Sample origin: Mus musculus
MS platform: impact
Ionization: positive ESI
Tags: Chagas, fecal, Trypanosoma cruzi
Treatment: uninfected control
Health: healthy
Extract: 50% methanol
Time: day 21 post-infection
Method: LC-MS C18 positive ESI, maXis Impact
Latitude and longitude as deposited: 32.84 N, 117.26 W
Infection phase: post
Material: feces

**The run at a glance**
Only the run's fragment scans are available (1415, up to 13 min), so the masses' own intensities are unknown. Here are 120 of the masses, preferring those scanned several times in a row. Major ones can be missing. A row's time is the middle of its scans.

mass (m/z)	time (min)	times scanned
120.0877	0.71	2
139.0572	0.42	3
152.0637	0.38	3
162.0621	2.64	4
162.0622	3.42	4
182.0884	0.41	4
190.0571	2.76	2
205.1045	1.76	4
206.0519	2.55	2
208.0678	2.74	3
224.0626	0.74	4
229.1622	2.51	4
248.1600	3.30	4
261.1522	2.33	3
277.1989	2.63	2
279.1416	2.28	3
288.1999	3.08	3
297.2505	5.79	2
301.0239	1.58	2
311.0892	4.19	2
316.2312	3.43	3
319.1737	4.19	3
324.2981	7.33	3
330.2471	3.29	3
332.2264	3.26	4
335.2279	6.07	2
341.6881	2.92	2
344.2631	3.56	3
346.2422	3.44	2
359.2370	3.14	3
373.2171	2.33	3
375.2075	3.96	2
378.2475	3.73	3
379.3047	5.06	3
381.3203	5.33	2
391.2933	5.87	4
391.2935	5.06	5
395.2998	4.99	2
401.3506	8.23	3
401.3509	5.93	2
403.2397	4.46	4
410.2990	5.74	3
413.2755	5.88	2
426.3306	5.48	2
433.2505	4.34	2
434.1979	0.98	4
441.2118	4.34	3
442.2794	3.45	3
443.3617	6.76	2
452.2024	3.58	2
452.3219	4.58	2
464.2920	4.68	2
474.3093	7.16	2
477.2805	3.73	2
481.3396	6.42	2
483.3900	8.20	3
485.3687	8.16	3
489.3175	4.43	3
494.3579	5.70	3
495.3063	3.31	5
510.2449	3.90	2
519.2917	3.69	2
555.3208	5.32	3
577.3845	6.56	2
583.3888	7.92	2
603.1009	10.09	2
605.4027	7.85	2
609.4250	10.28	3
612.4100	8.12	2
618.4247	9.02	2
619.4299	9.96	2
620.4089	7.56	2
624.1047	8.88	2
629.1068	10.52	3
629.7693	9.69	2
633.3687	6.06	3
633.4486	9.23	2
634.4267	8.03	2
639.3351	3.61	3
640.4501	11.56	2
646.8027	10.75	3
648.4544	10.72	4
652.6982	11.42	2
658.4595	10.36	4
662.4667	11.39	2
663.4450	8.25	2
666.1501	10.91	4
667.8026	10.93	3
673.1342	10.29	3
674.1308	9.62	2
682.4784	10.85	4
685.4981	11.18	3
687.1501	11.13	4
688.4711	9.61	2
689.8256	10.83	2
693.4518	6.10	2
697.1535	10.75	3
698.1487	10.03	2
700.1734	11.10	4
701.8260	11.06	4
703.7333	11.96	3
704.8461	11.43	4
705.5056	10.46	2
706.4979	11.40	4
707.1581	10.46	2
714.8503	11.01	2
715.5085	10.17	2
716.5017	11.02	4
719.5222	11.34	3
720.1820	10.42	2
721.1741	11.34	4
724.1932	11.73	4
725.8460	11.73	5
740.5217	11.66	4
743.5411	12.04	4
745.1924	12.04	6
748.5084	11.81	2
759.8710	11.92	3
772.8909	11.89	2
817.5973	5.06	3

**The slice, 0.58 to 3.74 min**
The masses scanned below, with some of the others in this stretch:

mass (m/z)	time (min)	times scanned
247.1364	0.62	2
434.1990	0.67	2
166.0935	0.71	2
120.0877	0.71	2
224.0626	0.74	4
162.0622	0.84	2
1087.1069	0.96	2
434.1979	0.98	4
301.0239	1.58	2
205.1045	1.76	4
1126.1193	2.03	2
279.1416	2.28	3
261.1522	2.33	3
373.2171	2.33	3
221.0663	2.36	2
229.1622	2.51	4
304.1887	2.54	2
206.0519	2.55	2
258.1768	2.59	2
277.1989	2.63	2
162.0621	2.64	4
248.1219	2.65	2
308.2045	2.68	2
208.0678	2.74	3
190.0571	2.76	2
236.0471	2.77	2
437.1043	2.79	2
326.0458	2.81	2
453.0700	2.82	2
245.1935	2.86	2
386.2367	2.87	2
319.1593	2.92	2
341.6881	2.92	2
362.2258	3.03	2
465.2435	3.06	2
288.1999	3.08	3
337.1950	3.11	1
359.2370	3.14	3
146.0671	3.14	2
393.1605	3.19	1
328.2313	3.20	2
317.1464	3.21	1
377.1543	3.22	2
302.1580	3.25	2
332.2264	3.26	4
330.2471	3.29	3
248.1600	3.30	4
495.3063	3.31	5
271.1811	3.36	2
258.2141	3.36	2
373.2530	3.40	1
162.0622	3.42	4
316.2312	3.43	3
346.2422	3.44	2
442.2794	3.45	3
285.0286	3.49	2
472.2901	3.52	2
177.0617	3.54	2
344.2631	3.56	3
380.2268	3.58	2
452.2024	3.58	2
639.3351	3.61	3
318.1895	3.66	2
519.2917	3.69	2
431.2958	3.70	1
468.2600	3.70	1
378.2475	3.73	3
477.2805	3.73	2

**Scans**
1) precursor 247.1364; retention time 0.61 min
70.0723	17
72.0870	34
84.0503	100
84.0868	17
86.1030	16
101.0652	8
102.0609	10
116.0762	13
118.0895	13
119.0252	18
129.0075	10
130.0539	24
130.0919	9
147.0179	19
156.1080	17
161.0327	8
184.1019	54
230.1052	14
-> Best ion formula, uncertain: C15H19O3+. The call may need more than this one scan. Much of the strong signal is not assigned to this ion.

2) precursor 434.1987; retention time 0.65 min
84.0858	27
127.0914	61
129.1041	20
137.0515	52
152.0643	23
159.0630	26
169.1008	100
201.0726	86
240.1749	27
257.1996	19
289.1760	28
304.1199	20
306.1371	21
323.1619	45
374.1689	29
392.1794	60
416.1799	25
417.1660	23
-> Small ions: 129.1041 C6H13N2O+. No formula scored well. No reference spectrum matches.

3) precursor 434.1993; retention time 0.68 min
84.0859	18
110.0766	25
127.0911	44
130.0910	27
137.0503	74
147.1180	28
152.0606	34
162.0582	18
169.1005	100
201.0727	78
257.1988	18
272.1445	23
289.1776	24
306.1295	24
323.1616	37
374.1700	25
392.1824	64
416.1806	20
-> Losses from the precursor: C6H10O5 to 272.1445. Small ions: 147.1180 C11H15+. No formula scored well. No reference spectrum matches.

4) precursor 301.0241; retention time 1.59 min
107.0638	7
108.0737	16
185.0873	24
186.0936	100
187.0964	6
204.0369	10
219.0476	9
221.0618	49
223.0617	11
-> Tentative formulas, best first: C12H14ClN2OS2+ 0.40. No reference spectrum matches.

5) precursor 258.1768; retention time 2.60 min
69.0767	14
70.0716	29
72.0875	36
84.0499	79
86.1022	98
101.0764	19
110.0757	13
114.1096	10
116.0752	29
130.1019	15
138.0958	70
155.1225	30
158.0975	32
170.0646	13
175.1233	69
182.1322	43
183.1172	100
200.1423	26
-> No formula scored well. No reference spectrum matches.

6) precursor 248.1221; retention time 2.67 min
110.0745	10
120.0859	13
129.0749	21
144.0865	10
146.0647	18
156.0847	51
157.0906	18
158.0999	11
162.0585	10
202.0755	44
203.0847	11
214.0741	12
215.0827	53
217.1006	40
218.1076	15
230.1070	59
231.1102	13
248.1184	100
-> Reads as metal adduct ion. (p = 0.51)

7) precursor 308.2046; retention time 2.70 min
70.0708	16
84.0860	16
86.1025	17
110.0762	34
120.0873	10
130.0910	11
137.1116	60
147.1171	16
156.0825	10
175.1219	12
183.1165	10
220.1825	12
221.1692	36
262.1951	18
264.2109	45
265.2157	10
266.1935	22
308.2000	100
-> Losses from the precursor: C2H2O to 266.1935. Small ions: 156.0825 C11H10N+. No formula scored well. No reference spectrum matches.

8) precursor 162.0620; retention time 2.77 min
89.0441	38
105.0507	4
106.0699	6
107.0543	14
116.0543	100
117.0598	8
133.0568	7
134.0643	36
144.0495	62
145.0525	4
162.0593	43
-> Likely formula C6H11NO2S ([M+H]+, ion C6H12NO2S+). (p = 0.83).
Assigned peaks:
106.0699: C4H12NS+ (C2O2 lost)
107.0543: C4H11OS+ (C2HNO lost)
116.0543: C5H10NS+ (CH2O2 lost)
134.0643: C5H12NOS+ (CO lost)
144.0495: C6H10NOS+ (H2O lost)
162.0593: C6H12NO2S+ (precursor)

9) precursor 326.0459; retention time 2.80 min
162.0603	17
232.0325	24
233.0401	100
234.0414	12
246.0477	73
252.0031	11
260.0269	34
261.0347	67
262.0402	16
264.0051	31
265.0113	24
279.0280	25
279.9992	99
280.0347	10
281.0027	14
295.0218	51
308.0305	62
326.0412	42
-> Reads as metal adduct ion. (p = 0.56)

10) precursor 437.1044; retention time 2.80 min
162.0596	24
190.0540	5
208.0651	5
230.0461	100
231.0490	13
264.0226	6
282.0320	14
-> Tentative formulas, best first: C19H21N2O8S+ 0.09. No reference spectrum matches.

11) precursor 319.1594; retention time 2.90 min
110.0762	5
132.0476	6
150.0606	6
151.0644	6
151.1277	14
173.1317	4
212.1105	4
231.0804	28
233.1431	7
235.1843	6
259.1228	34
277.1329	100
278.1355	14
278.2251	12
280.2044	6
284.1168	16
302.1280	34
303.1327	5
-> Reads as metal adduct ion. (p = 0.55)

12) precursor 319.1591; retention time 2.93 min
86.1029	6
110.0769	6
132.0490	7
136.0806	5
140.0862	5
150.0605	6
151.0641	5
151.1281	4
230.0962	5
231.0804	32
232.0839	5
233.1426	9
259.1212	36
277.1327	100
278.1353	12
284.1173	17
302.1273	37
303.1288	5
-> Reads as metal adduct ion. (p = 0.55)

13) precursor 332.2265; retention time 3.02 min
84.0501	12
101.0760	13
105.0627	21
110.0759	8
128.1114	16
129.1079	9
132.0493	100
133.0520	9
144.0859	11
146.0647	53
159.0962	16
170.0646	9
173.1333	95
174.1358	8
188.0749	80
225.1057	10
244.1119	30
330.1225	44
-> Tentative formulas, best first: C17H34NO3S+ 0.51. The first would be C17H33NO3S as [M+H]+. If C17H34NO3S+: assigned product ions: 188.0749 C8H14NO2S+, 173.1333 C13H17+, 170.0646 C8H12NOS+, 146.0647 C6H12NOS+, 144.0859 C7H14NS+, 132.0493 C5H10NOS+. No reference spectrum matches.

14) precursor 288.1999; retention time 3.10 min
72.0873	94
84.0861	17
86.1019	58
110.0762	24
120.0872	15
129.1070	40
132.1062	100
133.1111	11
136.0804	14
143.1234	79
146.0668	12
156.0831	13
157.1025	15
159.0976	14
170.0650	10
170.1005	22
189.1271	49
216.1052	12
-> Small ions: 157.1025 C12H13+. No formula scored well. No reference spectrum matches.

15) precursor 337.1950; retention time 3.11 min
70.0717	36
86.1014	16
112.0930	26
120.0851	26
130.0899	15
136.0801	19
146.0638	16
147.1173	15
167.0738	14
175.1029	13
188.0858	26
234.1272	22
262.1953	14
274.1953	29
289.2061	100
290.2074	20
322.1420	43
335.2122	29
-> Probably not a sample metabolite as such: calcium adduct ion, CaC17H31NO3+. (p = 0.54)

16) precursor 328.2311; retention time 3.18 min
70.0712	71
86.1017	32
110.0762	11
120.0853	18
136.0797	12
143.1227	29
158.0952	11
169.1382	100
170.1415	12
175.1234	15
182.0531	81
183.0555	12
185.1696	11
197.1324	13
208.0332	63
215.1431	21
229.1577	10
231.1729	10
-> Best ion formula, uncertain: C14H34NO7+. The call may need more than this one scan. Much of the strong signal is not assigned to this ion.

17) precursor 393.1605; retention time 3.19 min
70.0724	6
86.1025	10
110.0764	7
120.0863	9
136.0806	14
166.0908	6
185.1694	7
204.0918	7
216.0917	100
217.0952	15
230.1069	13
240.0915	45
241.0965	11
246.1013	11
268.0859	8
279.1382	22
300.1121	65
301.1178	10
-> Tentative formulas, best first: C18H25N4O4S+ 0.12. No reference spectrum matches.

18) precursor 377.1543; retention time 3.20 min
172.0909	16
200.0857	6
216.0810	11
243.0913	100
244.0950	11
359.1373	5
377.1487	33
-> Tentative formulas, best first: C19H25N2O4S+ 0.51. The first would be C19H24N2O4S as [M+H]+. If C19H25N2O4S+: fragments: 243.0913 C17H11N2+, 216.0810 C16H10N+. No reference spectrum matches.

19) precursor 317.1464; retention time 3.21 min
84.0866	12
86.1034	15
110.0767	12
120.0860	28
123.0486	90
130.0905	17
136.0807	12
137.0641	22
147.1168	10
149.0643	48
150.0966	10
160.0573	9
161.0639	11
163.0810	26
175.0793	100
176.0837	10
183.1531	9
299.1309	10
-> Best ion formula, uncertain: C15H22N2NaO4+. This ion alone may not settle the call. Much of the strong signal is not assigned to this ion.

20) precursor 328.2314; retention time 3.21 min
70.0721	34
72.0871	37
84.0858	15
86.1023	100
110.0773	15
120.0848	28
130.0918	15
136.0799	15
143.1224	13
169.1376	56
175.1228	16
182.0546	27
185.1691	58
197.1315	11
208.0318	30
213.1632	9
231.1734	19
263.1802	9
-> No formula scored well. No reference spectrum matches.

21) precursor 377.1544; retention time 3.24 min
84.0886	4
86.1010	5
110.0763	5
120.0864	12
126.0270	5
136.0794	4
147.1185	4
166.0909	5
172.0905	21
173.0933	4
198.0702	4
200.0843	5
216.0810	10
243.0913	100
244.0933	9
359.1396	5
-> Tentative formulas, best first: C19H25N2O4S+ 0.34. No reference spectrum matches.

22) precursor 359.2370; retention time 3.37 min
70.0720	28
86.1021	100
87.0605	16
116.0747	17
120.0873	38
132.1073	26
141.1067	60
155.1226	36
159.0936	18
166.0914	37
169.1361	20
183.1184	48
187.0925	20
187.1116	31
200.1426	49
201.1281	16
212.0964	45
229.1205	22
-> Small ions: 169.1361 C9H17N2O+. No formula scored well. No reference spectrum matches.

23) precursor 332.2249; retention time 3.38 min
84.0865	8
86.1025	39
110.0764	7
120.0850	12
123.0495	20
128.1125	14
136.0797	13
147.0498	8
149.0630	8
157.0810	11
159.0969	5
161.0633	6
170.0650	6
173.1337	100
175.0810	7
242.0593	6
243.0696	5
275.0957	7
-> Best ion formula, uncertain: C20H30NO3+. The call may need more than this one scan. Much of the strong signal is not assigned to this ion.

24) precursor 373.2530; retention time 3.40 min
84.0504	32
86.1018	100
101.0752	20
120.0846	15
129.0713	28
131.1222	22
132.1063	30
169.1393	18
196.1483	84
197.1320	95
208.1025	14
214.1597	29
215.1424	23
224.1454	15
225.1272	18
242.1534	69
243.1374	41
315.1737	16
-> Small ions: 129.0713 C10H9+. No formula scored well. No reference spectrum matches.

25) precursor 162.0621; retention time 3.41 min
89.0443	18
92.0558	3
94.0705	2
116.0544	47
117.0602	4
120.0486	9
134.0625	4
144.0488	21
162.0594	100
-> Likely formula C6H11NO2S ([M+H]+, ion C6H12NO2S+). (p = 0.85).
Assigned peaks:
116.0544: C5H10NS+ (CH2O2 lost)
120.0486: C4H10NOS+ (C2H2O lost)
144.0488: C6H10NOS+ (H2O lost)
162.0594: C6H12NO2S+ (precursor)

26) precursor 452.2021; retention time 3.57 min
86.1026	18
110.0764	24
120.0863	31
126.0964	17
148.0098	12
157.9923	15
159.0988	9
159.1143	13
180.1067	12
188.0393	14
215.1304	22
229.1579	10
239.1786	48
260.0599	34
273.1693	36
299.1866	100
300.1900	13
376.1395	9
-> Tentative formulas, best first: C25H30N3O3S+ 0.22. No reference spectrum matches.

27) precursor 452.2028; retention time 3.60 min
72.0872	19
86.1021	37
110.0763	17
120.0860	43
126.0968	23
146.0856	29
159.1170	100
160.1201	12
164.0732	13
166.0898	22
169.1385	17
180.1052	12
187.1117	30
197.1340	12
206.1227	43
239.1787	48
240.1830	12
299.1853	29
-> Tentative formulas, best first: C25H30N3O3S+ 0.18. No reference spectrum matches.

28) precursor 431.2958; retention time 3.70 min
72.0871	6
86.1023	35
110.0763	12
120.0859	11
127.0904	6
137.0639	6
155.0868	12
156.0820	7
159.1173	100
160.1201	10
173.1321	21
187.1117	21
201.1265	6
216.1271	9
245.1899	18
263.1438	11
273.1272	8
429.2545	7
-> Small ions: 156.0820 C11H10N+, 155.0868 C12H11+. No formula scored well. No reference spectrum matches.

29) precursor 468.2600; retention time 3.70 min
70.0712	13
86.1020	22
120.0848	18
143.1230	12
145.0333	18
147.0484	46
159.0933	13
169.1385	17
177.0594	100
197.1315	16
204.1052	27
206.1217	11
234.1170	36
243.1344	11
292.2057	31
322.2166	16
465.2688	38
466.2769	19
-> No formula scored well. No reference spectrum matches.

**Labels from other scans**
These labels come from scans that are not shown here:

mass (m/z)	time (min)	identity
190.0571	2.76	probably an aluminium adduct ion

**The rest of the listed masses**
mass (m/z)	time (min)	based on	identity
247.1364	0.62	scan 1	tentatively C15H19O3+ (the spectrum may be mixed)
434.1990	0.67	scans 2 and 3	unknown
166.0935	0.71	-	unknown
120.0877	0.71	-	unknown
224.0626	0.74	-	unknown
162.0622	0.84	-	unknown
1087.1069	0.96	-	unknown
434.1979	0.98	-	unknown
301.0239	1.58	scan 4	unknown
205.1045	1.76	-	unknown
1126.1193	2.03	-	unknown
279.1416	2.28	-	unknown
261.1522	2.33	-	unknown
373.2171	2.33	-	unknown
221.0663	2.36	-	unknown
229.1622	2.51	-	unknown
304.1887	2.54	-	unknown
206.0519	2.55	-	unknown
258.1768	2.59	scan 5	unknown
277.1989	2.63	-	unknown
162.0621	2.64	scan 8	probably C6H11NO2S [M+H]+
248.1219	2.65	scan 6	probably a metal adduct ion
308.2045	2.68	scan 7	unknown
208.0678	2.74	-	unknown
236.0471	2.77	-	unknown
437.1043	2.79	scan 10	unknown
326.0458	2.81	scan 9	probably a metal adduct ion
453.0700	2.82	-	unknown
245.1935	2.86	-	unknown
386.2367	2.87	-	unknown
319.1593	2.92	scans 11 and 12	probably a metal adduct ion
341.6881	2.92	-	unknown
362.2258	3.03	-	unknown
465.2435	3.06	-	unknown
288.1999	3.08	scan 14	unknown
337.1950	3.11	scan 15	probably a calcium adduct ion
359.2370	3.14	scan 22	unknown
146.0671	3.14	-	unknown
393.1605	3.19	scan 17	unknown
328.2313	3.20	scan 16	tentatively C14H34NO7+ (the spectrum may be mixed)
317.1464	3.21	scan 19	tentatively C15H22N2NaO4+ (the spectrum may be mixed)
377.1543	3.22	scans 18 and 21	unknown
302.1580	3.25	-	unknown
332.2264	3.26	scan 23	tentatively C20H30NO3+ (the spectrum may be mixed)
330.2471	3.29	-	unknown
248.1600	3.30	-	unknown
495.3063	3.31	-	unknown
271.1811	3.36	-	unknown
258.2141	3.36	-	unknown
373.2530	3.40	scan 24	unknown
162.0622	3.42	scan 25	probably C6H11NO2S [M+H]+
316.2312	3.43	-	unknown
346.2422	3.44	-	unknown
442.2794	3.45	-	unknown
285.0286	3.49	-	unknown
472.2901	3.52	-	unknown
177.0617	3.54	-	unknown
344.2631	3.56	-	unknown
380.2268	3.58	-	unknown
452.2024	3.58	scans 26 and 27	unknown
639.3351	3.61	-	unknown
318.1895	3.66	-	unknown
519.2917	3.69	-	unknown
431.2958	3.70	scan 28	unknown
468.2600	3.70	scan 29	unknown
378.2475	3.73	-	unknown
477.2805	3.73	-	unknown